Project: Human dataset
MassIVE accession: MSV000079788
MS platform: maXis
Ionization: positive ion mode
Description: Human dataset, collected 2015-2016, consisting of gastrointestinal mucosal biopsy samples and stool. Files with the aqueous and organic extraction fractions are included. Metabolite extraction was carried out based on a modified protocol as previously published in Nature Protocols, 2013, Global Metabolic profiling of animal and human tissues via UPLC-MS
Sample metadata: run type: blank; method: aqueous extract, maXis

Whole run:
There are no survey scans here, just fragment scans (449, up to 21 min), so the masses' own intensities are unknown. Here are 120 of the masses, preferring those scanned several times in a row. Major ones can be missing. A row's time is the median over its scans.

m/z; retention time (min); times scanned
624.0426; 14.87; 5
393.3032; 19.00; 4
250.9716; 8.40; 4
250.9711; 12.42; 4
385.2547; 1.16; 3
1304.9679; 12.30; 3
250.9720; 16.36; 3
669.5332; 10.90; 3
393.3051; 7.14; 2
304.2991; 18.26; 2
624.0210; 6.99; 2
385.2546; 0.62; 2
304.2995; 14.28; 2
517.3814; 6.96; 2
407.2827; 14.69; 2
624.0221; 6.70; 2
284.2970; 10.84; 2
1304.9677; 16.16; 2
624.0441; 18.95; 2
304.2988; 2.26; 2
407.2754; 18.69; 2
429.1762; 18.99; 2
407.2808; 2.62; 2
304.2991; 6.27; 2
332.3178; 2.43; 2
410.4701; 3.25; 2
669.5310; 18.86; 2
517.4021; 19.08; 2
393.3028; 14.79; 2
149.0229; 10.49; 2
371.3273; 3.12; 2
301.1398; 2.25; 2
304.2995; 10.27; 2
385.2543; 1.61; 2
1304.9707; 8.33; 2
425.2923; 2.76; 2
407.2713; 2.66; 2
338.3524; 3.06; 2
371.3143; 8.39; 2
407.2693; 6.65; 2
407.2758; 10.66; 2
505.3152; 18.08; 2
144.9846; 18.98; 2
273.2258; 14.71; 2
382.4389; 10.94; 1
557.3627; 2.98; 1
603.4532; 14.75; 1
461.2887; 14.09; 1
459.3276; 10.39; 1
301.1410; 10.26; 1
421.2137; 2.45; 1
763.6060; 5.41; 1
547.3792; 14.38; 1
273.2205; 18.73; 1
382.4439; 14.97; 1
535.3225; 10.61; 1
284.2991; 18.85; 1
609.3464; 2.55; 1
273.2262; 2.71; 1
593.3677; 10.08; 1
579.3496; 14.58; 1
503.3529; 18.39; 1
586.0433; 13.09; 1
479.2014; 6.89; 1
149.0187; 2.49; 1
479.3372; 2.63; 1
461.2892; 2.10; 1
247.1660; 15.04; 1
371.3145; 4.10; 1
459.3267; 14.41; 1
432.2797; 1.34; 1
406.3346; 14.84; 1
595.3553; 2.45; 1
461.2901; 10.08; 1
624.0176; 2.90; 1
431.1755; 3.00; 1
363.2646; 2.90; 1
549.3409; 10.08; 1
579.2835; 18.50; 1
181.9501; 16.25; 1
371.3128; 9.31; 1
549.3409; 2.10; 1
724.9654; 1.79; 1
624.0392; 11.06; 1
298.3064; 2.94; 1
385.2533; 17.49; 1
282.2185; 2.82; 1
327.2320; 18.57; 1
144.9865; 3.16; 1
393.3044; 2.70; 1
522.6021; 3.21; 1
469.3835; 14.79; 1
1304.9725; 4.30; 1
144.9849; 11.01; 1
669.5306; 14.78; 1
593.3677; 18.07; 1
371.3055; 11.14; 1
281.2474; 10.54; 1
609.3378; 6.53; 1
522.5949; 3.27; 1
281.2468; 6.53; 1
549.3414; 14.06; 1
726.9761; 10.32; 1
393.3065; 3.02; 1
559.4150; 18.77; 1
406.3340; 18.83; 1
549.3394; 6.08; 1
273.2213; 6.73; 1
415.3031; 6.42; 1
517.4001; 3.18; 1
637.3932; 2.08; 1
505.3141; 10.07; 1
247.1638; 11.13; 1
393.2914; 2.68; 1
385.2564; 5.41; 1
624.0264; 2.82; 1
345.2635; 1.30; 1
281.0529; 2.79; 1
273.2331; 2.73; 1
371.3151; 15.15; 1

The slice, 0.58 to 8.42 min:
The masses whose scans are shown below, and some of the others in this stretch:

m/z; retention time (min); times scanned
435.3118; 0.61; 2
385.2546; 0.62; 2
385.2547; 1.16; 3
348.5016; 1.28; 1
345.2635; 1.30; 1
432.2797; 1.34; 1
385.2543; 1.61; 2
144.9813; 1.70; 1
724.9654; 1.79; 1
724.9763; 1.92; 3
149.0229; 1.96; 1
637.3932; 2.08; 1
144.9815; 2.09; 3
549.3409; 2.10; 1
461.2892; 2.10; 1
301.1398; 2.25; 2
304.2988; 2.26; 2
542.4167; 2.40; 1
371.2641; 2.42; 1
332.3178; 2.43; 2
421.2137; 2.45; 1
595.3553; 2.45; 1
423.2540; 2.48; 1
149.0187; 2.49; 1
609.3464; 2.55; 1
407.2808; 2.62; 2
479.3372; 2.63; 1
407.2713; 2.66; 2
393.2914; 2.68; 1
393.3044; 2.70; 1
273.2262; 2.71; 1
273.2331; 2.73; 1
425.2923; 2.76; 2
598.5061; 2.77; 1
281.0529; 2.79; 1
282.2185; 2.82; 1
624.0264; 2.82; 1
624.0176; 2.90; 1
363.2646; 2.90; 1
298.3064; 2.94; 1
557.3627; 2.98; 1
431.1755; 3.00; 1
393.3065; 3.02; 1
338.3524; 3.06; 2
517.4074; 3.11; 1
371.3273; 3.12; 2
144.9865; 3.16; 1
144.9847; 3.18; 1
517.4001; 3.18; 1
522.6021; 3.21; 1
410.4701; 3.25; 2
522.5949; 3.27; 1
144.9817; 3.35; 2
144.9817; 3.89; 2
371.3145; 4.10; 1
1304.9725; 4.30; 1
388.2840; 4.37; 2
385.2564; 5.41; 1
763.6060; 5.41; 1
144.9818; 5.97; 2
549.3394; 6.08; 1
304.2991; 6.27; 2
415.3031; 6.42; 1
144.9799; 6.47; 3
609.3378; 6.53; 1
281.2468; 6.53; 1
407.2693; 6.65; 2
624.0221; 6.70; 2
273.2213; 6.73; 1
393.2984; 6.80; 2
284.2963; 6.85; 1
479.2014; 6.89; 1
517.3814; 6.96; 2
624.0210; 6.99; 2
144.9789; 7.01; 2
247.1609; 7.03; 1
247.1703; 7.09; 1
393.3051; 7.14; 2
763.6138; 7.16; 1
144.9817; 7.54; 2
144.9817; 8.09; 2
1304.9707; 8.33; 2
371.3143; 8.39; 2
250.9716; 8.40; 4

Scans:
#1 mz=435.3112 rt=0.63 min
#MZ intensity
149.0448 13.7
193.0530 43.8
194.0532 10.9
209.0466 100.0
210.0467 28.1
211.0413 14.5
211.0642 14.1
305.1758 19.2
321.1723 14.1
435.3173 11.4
Tentative formulas, best first: C23H47O5S+ 0.10.

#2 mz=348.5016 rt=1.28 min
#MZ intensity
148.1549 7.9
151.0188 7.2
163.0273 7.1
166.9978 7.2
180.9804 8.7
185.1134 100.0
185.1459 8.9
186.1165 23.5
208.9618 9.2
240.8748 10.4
By mass alone: 148.1549 C5H18N5+.

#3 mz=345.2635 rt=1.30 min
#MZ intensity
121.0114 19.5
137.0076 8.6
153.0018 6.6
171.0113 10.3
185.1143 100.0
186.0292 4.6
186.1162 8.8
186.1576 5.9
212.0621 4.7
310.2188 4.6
Best ion formula, uncertain: C19H37O5+. Some main peaks are unassigned, so the spectrum may be mixed.

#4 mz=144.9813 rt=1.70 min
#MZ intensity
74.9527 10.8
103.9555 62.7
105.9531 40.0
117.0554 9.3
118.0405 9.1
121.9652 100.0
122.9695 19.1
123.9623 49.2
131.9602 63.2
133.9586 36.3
Likely inorganic or metal-containing ion. Estimated probability 0.80.

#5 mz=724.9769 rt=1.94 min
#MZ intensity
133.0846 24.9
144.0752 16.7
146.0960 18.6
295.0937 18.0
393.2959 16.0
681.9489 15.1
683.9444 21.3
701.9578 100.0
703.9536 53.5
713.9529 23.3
By mass alone: 146.0960 C10H12N+, 144.0752 C5H10N3O2+.

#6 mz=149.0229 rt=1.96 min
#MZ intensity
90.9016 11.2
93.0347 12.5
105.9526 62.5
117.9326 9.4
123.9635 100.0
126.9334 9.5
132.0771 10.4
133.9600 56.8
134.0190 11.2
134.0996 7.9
Likely inorganic or metal-containing ion. Estimated probability 0.80.

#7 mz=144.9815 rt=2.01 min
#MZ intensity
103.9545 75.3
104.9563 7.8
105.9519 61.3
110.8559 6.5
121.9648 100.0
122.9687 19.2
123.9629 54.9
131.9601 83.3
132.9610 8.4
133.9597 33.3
Likely inorganic or metal-containing ion. Estimated probability 0.80.

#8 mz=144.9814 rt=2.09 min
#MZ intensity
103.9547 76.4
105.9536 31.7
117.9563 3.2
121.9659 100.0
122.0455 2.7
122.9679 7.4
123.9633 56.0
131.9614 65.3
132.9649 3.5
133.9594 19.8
Likely inorganic or metal-containing ion. Estimated probability 0.80.

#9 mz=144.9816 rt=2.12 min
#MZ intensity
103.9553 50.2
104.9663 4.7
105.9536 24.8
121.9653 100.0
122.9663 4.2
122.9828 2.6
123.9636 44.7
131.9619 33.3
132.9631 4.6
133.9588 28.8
Likely inorganic or metal-containing ion. Estimated probability 0.80.

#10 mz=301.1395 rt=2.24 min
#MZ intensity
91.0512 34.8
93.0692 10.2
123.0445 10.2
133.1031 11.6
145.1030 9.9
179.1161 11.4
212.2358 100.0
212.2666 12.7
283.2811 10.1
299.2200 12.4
Best ion formula, uncertain: C16H22NaO4+. This spectrum alone may not be enough to confirm it. Some main peaks are unassigned, so the spectrum may be mixed.

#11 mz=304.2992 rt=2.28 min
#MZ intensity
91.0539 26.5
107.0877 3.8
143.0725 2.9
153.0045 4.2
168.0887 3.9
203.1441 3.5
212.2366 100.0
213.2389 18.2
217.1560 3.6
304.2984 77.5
Tentative formulas, best first: C21H38N+ 0.27. By mass alone: 91.0539 C7H7+. Commonly read as 91.0539 (benzyl or tropylium), though other structures fit.

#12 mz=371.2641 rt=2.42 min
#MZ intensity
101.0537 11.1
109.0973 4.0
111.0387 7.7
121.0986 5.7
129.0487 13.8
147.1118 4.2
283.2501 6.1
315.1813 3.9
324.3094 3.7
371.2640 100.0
By mass alone: 147.1118 C6H15N2O2+.

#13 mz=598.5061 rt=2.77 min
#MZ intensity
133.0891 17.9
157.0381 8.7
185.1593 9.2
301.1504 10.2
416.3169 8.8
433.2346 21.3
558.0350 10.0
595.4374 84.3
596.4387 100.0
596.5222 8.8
No confident match or formula.

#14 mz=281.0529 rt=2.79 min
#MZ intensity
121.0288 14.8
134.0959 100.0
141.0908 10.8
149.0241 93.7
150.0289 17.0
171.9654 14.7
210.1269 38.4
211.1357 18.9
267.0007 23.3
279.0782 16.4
No confident match or formula.

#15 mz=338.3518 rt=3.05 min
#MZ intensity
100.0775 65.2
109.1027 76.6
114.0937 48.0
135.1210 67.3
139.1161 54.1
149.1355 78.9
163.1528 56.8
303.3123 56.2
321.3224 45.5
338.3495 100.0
No confident match or formula.

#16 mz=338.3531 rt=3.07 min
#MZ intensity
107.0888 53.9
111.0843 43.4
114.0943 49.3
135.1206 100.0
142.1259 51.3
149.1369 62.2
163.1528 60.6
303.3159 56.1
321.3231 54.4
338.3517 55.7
Mass differences fit H2O + NH3 to 303.3159.

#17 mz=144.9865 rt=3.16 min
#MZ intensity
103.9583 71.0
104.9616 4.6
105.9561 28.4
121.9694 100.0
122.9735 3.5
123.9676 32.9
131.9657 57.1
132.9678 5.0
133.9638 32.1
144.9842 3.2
Likely inorganic or metal-containing ion. Estimated probability 0.80.

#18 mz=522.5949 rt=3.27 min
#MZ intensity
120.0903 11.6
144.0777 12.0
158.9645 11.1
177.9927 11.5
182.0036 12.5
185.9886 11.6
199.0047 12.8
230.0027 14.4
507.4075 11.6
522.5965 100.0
Best ion formula, uncertain: C36H76N+. Some main peaks are unassigned, so the spectrum may be mixed.

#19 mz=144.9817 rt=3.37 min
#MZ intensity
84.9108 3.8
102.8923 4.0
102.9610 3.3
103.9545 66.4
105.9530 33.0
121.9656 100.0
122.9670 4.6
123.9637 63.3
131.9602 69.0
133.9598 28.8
Likely inorganic or metal-containing ion. Estimated probability 0.80.

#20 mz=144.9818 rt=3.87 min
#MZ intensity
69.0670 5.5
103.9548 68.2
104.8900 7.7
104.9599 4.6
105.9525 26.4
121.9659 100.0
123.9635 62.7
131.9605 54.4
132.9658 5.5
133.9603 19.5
Likely inorganic or metal-containing ion. Estimated probability 0.80.

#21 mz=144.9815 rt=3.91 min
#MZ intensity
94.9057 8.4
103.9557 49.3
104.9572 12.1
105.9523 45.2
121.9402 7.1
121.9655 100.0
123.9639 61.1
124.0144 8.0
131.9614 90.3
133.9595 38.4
Likely inorganic or metal-containing ion. Estimated probability 0.80.

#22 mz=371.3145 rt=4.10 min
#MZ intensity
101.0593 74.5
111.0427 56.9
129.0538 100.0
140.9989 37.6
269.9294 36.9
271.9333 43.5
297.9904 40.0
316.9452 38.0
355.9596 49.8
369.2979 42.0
Best ion formula, uncertain: C22H43O4+. Some main peaks are unassigned, so the spectrum may be mixed.

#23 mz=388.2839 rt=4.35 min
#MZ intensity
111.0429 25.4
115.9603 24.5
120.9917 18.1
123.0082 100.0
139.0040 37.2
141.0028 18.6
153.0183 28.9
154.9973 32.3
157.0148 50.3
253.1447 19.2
Best ion formula, uncertain: C24H38NO3+. Some main peaks are unassigned, so the spectrum may be mixed.

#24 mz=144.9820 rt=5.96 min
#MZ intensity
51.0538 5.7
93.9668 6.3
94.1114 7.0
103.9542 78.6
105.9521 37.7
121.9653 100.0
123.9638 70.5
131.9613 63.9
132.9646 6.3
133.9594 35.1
Likely inorganic or metal-containing ion. Estimated probability 0.80.

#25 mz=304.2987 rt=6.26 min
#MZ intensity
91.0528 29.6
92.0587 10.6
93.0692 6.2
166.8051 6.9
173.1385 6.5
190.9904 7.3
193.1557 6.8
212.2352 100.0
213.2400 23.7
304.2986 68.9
Ion formula C21H38N+; adduct and structure open. Estimated probability 1.00. Class: Benzene and substituted derivatives.
Peak assignments: 91.0528: C7H7+ | 93.0692: C7H9+ | 212.2352: C14H30N+ (loss of C7H8) | 304.2986: precursor

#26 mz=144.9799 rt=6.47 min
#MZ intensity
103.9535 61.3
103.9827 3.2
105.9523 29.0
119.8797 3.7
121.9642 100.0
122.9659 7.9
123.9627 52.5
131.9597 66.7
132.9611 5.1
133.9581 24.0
Likely inorganic or metal-containing ion. Estimated probability 0.80.

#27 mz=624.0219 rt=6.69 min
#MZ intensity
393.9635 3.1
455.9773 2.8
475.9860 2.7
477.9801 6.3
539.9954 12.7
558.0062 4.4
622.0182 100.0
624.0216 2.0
Likely inorganic or metal-containing ion. A better scan would help confirm this. Estimated probability 0.78.

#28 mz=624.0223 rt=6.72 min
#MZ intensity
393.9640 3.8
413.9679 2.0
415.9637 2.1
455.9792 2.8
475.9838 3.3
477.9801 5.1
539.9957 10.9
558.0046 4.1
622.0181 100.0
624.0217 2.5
Likely inorganic or metal-containing ion. A better scan would help confirm this. Estimated probability 0.76.

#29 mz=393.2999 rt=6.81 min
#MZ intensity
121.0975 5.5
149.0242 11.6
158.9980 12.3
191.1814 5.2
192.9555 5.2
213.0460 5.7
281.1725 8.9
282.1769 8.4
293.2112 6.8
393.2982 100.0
Best ion formula, uncertain: C24H41O4+.

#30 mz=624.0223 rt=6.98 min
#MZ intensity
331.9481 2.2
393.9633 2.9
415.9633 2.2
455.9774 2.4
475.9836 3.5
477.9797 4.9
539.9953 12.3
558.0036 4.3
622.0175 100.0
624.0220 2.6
Likely inorganic or metal-containing ion. A better scan would help confirm this. Estimated probability 0.77.

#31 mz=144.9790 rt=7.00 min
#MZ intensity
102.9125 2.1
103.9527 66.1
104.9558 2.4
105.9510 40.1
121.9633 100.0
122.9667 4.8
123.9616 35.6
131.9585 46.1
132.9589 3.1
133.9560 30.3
Likely inorganic or metal-containing ion. Estimated probability 0.80.

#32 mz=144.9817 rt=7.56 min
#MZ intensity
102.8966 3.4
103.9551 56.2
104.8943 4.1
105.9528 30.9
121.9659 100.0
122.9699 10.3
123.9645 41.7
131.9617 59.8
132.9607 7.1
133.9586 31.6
Likely inorganic or metal-containing ion. Estimated probability 0.80.

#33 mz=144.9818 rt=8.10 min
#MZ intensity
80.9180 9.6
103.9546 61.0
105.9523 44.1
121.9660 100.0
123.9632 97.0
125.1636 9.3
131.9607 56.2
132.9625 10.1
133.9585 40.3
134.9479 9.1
Likely inorganic or metal-containing ion. Estimated probability 0.80.

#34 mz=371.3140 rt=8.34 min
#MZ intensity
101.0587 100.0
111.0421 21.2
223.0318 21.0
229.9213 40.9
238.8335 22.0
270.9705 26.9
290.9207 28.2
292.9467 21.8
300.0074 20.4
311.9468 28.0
Best ion formula, uncertain: C22H43O4+. Some main peaks are unassigned, so the spectrum may be mixed.

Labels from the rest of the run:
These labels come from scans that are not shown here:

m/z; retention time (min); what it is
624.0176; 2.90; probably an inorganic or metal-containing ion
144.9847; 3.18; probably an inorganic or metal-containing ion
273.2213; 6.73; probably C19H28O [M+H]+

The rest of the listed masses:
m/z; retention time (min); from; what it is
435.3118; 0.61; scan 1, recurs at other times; unassigned (perhaps background, or a peak's tail)
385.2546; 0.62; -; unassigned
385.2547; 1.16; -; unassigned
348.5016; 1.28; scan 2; unassigned
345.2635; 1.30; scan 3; tentatively C19H37O5+ (the spectrum may be mixed)
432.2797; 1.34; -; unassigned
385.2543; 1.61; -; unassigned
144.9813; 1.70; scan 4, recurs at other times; probably an inorganic or metal-containing ion (perhaps background, or a peak's tail)
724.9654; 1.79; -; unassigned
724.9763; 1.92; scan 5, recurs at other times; unassigned (perhaps background, or a peak's tail)
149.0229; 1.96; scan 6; probably an inorganic or metal-containing ion
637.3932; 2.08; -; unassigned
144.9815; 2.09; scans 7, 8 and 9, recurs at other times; probably an inorganic or metal-containing ion (perhaps background, or a peak's tail)
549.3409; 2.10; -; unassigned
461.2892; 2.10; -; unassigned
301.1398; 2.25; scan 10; tentatively C16H22NaO4+ (the spectrum may be mixed)
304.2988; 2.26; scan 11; unassigned
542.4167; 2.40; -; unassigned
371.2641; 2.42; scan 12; unassigned
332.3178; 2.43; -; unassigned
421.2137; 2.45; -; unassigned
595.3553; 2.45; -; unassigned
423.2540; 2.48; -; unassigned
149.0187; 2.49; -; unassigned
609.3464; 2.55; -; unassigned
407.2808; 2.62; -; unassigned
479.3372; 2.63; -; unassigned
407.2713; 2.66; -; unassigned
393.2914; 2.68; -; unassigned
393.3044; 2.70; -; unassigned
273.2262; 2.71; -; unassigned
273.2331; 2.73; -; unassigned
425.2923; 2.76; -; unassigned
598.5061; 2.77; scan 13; unassigned
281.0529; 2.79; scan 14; unassigned
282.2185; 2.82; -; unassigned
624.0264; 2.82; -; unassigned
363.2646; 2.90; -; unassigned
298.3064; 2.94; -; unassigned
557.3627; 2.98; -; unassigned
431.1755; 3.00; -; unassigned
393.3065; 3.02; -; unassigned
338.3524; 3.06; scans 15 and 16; unassigned
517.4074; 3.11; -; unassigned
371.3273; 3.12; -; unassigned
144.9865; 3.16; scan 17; probably an inorganic or metal-containing ion
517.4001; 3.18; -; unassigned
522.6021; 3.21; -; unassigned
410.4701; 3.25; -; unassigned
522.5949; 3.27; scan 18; tentatively C36H76N+ (the spectrum may be mixed)
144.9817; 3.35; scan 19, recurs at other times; probably an inorganic or metal-containing ion (perhaps background, or a peak's tail)
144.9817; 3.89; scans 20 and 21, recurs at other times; probably an inorganic or metal-containing ion (perhaps background, or a peak's tail)
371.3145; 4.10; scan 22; tentatively C22H43O4+ (the spectrum may be mixed)
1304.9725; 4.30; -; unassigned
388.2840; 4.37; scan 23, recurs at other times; tentatively C24H38NO3+ (the spectrum may be mixed) (perhaps background, or a peak's tail)
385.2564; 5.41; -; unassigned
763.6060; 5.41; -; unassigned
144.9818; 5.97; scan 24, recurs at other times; probably an inorganic or metal-containing ion (perhaps background, or a peak's tail)
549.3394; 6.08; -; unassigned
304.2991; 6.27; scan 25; C21H38N+
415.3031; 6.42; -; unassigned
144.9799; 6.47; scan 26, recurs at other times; probably an inorganic or metal-containing ion (perhaps background, or a peak's tail)
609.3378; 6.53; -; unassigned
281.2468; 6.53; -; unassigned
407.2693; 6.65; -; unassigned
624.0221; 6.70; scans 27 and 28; probably an inorganic or metal-containing ion
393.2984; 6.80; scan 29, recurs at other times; tentatively C24H41O4+ (perhaps background, or a peak's tail)
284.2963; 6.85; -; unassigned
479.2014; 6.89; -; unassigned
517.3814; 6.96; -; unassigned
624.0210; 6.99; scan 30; probably an inorganic or metal-containing ion
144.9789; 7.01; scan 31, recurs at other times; probably an inorganic or metal-containing ion (perhaps background, or a peak's tail)
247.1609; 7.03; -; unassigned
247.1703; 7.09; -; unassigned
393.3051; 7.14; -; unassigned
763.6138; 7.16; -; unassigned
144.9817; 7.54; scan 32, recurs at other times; probably an inorganic or metal-containing ion (perhaps background, or a peak's tail)
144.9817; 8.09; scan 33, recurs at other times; probably an inorganic or metal-containing ion (perhaps background, or a peak's tail)
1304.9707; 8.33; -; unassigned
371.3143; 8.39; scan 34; tentatively C22H43O4+ (the spectrum may be mixed)
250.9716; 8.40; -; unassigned